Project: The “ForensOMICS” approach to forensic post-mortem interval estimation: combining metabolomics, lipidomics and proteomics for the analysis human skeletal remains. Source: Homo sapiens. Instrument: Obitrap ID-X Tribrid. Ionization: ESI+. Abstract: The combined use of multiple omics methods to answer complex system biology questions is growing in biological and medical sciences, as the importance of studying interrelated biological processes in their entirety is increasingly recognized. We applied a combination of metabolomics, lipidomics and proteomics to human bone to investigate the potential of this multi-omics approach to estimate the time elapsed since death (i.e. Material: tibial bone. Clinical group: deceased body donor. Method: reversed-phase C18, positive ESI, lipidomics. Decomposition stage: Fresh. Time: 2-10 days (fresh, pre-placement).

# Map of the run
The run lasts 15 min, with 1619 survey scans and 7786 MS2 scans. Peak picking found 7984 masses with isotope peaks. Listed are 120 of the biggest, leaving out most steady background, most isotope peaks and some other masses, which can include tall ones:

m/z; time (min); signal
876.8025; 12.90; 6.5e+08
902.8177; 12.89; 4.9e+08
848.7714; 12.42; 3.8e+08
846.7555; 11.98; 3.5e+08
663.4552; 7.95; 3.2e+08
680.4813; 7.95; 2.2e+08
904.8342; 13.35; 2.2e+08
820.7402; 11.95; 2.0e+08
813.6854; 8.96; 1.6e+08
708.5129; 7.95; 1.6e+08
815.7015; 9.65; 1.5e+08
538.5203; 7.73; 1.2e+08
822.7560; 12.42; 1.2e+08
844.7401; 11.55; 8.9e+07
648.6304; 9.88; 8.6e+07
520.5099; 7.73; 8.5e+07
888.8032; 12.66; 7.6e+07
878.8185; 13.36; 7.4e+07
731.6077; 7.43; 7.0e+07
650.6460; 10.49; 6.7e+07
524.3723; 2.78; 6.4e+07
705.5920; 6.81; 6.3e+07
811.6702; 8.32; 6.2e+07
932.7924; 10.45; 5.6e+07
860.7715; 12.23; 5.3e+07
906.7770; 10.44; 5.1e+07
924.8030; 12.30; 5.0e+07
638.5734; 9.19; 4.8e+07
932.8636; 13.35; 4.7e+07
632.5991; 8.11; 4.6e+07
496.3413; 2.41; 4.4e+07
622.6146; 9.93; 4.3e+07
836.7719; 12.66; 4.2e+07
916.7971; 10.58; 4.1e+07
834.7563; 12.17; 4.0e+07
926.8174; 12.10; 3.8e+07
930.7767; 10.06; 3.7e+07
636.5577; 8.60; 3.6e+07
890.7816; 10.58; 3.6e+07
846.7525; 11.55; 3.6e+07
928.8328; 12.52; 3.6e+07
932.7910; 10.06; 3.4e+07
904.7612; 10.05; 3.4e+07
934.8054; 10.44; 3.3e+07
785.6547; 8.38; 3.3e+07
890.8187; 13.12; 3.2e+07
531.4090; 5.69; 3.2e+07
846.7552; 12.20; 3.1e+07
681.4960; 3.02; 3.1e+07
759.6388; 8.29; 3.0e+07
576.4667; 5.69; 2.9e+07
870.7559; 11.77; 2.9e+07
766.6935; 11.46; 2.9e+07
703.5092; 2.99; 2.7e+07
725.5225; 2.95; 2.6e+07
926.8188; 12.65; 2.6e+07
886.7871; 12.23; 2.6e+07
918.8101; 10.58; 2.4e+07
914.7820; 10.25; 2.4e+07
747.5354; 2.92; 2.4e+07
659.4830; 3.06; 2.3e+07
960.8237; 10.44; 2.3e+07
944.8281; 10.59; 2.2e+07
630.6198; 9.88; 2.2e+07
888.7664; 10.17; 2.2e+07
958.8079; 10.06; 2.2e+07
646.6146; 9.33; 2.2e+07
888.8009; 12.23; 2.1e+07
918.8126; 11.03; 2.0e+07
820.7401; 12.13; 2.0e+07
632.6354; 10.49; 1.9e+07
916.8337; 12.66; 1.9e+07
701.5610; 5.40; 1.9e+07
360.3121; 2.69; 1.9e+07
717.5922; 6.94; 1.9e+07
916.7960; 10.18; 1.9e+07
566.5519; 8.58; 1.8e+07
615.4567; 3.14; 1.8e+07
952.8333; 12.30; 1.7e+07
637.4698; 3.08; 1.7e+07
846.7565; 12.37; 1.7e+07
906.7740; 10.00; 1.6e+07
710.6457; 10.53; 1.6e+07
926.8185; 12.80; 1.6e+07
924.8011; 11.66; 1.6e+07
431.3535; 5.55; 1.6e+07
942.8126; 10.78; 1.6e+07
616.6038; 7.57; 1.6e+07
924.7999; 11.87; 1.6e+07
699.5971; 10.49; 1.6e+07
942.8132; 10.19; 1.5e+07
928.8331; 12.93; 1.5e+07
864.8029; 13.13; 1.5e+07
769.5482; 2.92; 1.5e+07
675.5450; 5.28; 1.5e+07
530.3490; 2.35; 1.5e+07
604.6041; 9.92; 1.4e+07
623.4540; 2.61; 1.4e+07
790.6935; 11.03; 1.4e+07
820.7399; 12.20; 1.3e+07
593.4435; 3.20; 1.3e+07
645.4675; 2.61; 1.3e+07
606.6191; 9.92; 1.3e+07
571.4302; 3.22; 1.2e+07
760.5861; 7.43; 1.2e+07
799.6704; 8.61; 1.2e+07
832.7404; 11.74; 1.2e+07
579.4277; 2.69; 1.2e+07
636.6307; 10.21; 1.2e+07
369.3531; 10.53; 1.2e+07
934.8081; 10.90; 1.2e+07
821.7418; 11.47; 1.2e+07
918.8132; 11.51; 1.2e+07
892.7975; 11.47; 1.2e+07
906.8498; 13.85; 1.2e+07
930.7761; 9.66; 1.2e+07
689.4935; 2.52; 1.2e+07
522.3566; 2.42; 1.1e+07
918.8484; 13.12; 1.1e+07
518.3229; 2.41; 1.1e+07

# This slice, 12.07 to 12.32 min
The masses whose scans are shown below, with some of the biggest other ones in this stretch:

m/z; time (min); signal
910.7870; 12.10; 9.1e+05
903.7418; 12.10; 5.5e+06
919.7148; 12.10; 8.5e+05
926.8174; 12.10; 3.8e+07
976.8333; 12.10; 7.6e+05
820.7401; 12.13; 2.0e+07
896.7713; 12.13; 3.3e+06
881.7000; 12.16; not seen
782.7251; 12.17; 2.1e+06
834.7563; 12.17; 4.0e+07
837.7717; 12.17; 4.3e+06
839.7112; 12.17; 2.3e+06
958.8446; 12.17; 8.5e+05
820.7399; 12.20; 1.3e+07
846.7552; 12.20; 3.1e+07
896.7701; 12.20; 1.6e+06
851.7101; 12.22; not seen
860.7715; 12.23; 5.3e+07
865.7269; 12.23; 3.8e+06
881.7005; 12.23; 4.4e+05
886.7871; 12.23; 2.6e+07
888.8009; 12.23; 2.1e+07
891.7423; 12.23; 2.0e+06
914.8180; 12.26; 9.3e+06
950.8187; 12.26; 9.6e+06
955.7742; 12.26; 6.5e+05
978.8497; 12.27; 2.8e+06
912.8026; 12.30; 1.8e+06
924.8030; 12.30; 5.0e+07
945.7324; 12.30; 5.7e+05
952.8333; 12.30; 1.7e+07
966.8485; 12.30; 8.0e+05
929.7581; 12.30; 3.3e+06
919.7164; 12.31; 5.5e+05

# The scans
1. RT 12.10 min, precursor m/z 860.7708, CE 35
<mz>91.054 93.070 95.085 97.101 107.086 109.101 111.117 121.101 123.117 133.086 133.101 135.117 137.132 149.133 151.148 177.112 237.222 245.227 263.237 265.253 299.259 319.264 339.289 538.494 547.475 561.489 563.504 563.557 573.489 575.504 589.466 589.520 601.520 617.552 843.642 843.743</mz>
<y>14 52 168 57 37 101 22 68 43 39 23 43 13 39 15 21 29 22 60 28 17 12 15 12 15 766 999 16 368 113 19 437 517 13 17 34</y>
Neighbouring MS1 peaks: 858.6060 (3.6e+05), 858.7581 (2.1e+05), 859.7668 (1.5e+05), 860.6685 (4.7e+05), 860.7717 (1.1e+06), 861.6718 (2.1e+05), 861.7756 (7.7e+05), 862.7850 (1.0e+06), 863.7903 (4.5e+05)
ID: Lipid: TG 51:3 (C54H98O6, [M+NH4]+). Sum composition; the individual chains are not resolved.
Peaks:
601.520 = C39H69O4+
589.520 = C38H69O4+
575.504 = C37H67O4+
573.489 = C37H65O4+
563.504 = C36H67O4+
561.489 = C36H65O4+
263.237 = C18H31O+
135.117 = C10H15+
123.117 = C9H15+
121.101 = C9H13+
109.101 = C8H13+
97.101 = C7H13+
95.085 = C7H11+
93.070 = C7H9+

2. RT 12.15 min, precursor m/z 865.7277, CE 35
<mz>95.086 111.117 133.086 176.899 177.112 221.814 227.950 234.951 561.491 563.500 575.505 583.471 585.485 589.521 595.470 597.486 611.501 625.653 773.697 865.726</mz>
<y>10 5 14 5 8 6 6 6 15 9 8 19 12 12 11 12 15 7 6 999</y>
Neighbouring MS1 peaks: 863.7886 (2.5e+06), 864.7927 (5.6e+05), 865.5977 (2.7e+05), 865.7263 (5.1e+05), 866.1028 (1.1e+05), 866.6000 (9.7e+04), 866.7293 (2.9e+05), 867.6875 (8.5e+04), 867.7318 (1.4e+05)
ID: Appears at about the same time as scan 1, and together they fit one molecule, C54H98O6, as [M+NH4]+ there and [M+Na]+ here. That would make the ion C54H98NaO6+.
Peaks:
865.726 = C54H98NaO6+ (precursor)
773.697 = C48H94NaO5+
611.501 = C38H68NaO4+
595.470 = C37H64NaO4+
589.521 = C38H69O4+
585.485 = C36H66NaO4+
575.505 = C37H67O4+
563.500 = C34H68NaO4+
111.117 = C8H15+
95.086 = C7H11+

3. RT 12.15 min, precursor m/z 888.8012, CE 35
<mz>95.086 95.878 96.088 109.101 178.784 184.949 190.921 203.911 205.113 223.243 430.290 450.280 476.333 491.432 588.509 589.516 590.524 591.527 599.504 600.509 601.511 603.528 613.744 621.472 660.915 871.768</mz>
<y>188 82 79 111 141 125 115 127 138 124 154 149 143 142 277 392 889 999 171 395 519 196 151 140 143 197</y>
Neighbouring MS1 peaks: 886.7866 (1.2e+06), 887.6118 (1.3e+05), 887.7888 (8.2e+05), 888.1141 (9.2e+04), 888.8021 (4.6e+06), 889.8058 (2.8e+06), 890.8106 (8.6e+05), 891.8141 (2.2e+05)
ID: Ion formula C56H106NO6+; adduct and structure open.

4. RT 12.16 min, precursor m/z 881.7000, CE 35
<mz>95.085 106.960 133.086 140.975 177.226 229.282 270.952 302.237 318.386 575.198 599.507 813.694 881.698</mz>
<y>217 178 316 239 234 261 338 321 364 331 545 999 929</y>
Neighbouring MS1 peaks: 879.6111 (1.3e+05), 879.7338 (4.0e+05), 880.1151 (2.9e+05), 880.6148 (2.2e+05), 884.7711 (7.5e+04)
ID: Best ion formula, uncertain: C54H98KO6+. This ion alone may not settle the call.

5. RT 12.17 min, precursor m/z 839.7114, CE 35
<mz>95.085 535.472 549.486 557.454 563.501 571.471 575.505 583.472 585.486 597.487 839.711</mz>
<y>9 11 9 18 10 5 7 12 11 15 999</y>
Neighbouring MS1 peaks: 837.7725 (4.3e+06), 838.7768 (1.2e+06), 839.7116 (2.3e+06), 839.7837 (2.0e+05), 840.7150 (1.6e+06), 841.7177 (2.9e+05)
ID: Likely formula C52H96O6 ([M+Na]+, ion C52H96NaO6+). (p = 0.96). Likely class: Glycerolipids.
Peaks:
839.711 = C52H96NaO6+ (precursor)
597.487 = C37H66NaO4+
583.472 = C36H64NaO4+
575.505 = C37H67O4+
563.501 = C34H68NaO4+
557.454 = C34H62NaO4+
535.472 = C34H63O4+
95.085 = C7H11+

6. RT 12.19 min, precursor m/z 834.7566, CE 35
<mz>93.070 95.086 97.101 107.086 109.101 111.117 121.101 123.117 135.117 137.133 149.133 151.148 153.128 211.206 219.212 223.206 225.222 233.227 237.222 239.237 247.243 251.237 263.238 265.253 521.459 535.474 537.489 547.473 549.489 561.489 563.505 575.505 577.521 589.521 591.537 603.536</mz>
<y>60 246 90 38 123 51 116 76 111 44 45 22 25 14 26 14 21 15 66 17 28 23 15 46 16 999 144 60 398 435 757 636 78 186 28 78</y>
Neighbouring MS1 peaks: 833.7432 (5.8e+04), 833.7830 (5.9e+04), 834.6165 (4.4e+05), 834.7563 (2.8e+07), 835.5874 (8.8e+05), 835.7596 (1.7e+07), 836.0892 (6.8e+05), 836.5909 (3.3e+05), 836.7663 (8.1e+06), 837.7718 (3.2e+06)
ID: Elutes with scan 5, and together they fit one molecule, C52H96O6, as [M+Na]+ there and [M+NH4]+ here. [M+NH4]+ of TG 49:2, C52H96O6 (rule-based lipid annotation).
Peaks:
603.536 = C39H71O4+
589.521 = C38H69O4+
577.521 = C37H69O4+
575.505 = C37H67O4+
563.505 = C36H67O4+
561.489 = C36H65O4+
549.489 = C35H65O4+
547.473 = C35H63O4+
537.489 = C34H65O4+
535.474 = C34H63O4+
265.253 = C18H33O+
237.222 = C16H29O+
149.133 = C11H17+
137.133 = C10H17+
135.117 = C10H15+
123.117 = C9H15+
121.101 = C9H13+
111.117 = C8H15+
109.101 = C8H13+
97.101 = C7H13+
95.086 = C7H11+
93.070 = C7H9+

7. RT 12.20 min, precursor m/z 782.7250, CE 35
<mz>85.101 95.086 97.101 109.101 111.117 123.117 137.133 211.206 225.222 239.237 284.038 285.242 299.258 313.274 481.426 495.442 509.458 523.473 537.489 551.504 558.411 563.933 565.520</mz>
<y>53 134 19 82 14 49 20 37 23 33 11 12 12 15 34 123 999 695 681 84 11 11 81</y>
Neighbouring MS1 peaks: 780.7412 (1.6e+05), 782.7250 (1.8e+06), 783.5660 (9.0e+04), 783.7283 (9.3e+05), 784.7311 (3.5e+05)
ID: Lipid: TG 45:0 (C48H92O6, [M+NH4]+). Sum composition; the individual chains are not resolved.
Peaks:
565.520 = C36H69O4+
551.504 = C35H67O4+
537.489 = C34H65O4+
523.473 = C33H63O4+
509.458 = C32H61O4+
495.442 = C31H59O4+
123.117 = C9H15+
109.101 = C8H13+
95.086 = C7H11+
85.101 = C6H13+

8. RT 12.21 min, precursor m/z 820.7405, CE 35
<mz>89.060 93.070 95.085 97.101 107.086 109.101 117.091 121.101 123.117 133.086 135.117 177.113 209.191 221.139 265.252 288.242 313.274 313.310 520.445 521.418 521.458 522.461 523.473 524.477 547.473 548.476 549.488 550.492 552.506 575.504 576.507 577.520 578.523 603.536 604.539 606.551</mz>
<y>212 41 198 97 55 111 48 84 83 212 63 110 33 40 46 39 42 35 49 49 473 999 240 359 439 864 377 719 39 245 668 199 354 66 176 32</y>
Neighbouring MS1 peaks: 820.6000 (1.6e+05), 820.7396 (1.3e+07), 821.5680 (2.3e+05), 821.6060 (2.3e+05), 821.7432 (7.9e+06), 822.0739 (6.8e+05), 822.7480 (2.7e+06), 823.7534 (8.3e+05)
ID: triacylglycerol; TG 48:2; C51H94O6; [M+NH4]+.
Peaks:
603.536 = C39H71O4+
577.520 = C37H69O4+
575.504 = C37H67O4+
549.488 = C35H65O4+
547.473 = C35H63O4+
523.473 = C33H63O4+
521.458 = C33H61O4+
313.274 = C19H37O3+
265.252 = C18H33O+
135.117 = C10H15+
123.117 = C9H15+
121.101 = C9H13+
117.091 = C6H13O2+
109.101 = C8H13+
107.086 = C8H11+
97.101 = C7H13+
95.085 = C7H11+
93.070 = C7H9+

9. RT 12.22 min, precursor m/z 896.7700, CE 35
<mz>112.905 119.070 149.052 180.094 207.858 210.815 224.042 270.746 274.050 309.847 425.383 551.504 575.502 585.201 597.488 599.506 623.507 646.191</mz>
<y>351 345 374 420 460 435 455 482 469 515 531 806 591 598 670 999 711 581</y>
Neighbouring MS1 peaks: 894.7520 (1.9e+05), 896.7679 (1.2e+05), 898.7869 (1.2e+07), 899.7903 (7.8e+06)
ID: Best ion formula, uncertain: C57H102NO6+.

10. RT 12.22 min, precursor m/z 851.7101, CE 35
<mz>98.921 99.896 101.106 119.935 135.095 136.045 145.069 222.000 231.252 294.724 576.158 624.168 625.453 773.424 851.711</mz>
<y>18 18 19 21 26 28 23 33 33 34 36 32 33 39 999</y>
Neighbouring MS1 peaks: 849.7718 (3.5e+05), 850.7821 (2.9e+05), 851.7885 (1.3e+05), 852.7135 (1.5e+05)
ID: Best ion formula, uncertain: C55H95O6+. A better scan would help confirm this.

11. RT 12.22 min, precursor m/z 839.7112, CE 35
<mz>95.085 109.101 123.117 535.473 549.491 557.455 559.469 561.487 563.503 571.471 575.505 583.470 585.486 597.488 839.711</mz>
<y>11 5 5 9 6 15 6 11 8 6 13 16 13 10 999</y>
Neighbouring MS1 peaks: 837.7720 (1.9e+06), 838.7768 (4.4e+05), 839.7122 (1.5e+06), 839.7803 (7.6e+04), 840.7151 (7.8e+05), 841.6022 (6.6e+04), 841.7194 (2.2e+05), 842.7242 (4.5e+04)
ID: Elutes with scan 6, and together they fit one molecule, C52H96O6, as [M+NH4]+ there and [M+Na]+ here. So this ion is probably C52H96NaO6+.
Peaks:
839.711 = C52H96NaO6+ (precursor)
597.488 = C37H66NaO4+
585.486 = C36H66NaO4+
583.470 = C36H64NaO4+
575.505 = C37H67O4+
559.469 = C34H64NaO4+
535.473 = C34H63O4+
123.117 = C9H15+
109.101 = C8H13+
95.085 = C7H11+

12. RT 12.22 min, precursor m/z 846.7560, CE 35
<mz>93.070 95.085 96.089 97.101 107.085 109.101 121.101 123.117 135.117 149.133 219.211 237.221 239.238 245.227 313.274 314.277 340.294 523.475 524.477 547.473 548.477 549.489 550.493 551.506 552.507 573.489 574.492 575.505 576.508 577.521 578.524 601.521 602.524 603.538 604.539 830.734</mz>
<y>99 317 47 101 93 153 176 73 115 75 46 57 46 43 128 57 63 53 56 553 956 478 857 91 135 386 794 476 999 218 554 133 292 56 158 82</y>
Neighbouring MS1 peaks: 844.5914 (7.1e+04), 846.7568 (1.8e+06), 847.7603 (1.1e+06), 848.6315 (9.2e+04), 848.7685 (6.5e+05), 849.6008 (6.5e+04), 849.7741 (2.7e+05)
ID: [M+NH4]+ of TG 50:3, C53H96O6 (rule-based lipid annotation).
Peaks:
601.521 = C39H69O4+
577.521 = C37H69O4+
575.505 = C37H67O4+
573.489 = C37H65O4+
549.489 = C35H65O4+
547.473 = C35H63O4+
313.274 = C19H37O3+
245.227 = C18H29+
239.238 = C16H31O+
237.221 = C16H29O+
219.211 = C16H27+
149.133 = C11H17+
135.117 = C10H15+
123.117 = C9H15+
121.101 = C9H13+
109.101 = C8H13+
107.085 = C8H11+
97.101 = C7H13+
95.085 = C7H11+
93.070 = C7H9+

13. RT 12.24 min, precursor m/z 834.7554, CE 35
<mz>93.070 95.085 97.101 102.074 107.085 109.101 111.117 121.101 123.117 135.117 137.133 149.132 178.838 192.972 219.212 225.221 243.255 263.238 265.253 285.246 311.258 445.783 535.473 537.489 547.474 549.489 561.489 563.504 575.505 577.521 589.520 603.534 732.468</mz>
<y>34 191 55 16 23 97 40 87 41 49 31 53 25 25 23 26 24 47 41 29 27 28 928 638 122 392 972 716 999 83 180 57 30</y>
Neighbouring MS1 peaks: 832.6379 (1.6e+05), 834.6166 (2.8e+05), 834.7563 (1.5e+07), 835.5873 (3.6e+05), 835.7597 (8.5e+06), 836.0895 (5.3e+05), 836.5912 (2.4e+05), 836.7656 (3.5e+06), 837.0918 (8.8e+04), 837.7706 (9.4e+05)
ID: Comes out with scan 5, and together they fit one molecule, C52H96O6, as [M+Na]+ there and [M+NH4]+ here. triacylglycerol; TG 49:2; C52H96O6; [M+NH4]+.
Peaks:
603.534 = C39H71O4+
589.520 = C38H69O4+
577.521 = C37H69O4+
575.505 = C37H67O4+
563.504 = C36H67O4+
561.489 = C36H65O4+
549.489 = C35H65O4+
547.474 = C35H63O4+
537.489 = C34H65O4+
535.473 = C34H63O4+
265.253 = C18H33O+
263.238 = C18H31O+
149.132 = C11H17+
135.117 = C10H15+
123.117 = C9H15+
121.101 = C9H13+
111.117 = C8H15+
109.101 = C8H13+
97.101 = C7H13+
95.085 = C7H11+

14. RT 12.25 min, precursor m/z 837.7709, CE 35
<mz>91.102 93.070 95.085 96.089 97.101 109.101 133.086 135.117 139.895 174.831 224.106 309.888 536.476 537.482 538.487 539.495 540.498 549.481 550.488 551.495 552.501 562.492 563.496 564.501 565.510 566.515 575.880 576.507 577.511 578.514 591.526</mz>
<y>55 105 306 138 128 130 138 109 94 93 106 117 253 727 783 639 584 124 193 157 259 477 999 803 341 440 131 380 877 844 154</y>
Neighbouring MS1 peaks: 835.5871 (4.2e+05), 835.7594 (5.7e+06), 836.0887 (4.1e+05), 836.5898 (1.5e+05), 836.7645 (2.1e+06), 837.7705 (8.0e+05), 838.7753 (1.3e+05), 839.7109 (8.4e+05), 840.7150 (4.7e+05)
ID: Best ion formula, uncertain: C51H101N2O6+. This ion alone may not settle the call.

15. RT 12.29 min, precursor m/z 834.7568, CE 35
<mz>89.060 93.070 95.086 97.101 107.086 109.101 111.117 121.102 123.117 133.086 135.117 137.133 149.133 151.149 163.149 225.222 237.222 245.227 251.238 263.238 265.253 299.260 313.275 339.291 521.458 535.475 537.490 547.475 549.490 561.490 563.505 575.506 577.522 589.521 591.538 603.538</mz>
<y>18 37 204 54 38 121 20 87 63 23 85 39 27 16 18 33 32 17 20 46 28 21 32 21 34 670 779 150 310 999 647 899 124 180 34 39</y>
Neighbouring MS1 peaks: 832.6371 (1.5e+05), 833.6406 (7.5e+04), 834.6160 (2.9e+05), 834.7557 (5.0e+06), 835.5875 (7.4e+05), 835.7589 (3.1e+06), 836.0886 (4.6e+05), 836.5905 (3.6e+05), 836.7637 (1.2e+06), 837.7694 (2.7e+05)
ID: Comes out with scan 5, and together they fit one molecule, C52H96O6, as [M+Na]+ there and [M+NH4]+ here. Lipid: TG 49:2 (C52H96O6, [M+NH4]+).
Peaks:
589.521 = C38H69O4+
577.522 = C37H69O4+
575.506 = C37H67O4+
563.505 = C36H67O4+
561.490 = C36H65O4+
549.490 = C35H65O4+
135.117 = C10H15+
123.117 = C9H15+
121.102 = C9H13+
109.101 = C8H13+
97.101 = C7H13+
95.086 = C7H11+

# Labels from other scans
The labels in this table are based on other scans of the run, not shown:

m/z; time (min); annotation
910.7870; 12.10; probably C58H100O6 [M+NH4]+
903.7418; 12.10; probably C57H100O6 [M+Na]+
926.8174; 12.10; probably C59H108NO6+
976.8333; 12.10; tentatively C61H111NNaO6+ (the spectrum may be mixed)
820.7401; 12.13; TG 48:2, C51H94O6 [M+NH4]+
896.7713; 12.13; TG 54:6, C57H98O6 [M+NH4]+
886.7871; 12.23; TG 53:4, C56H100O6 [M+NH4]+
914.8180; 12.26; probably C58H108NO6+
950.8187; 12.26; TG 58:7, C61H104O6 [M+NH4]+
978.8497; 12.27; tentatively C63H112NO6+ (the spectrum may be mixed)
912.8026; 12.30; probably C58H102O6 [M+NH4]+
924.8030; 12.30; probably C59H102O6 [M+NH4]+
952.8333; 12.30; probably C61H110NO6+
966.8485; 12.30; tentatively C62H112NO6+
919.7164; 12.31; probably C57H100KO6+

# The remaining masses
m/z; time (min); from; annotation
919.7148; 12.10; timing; probably [M+K]+ of the molecule that gives 903.7418 (C57H100O6)
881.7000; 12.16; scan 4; tentatively C54H98KO6+ (not in the survey scan, so doubtful)
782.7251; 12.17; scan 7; TG 45:0, C48H92O6 [M+NH4]+
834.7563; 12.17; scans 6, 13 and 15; TG 49:2, C52H96O6 [M+NH4]+
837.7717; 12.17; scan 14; tentatively C51H101N2O6+
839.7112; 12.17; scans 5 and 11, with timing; probably [M+Na]+ of the molecule that gives 834.7563 (TG 49:2)
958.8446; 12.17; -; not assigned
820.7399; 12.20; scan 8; TG 48:2, C51H94O6 [M+NH4]+
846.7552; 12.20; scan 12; TG 50:3, C53H96O6 [M+NH4]+
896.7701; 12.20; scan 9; tentatively C57H102NO6+
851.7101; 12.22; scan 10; tentatively C55H95O6+ (not in the survey scan, so doubtful)
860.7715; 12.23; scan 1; TG 51:3, C54H98O6 [M+NH4]+
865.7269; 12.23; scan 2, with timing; probably [M+Na]+ of the molecule that gives 860.7715 (TG 51:3)
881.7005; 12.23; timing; probably [M+K]+ of the molecule that gives 860.7715 (TG 51:3)
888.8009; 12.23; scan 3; probably C56H106NO6+
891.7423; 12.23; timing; probably [M+Na]+ of the molecule that gives 886.7871 (TG 53:4)
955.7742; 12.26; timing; probably [M+Na]+ of the molecule that gives 950.8187 (TG 58:7)
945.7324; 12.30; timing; probably [M+K]+ of the molecule that gives 924.8030 (C59H102O6)
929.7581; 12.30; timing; probably [M+Na]+ of the molecule that gives 924.8030 (C59H102O6)

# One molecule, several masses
- At 12.10 min, 2 masses probably come from one molecule, C57H100O6: 903.7418 [M+Na]+ and 919.7148 [M+K]+.
- At 12.17 min, 2 masses probably come from one molecule, TG 49:2 (C52H96O6): 834.7563 [M+NH4]+ and 839.7112 [M+Na]+.
- At 12.23 min, 3 masses probably come from one molecule, TG 51:3 (C54H98O6): 860.7715 [M+NH4]+, 865.7269 [M+Na]+ and 881.7005 [M+K]+.
- At 12.23 min, 2 masses probably come from one molecule, TG 53:4 (C56H100O6): 886.7871 [M+NH4]+ and 891.7423 [M+Na]+.
- At 12.26 min, 2 masses probably come from one molecule, TG 58:7 (C61H104O6): 950.8187 [M+NH4]+ and 955.7742 [M+Na]+.
- At 12.30 min, 3 masses probably come from one molecule, C59H102O6: 924.8030 [M+NH4]+, 929.7581 [M+Na]+ and 945.7324 [M+K]+.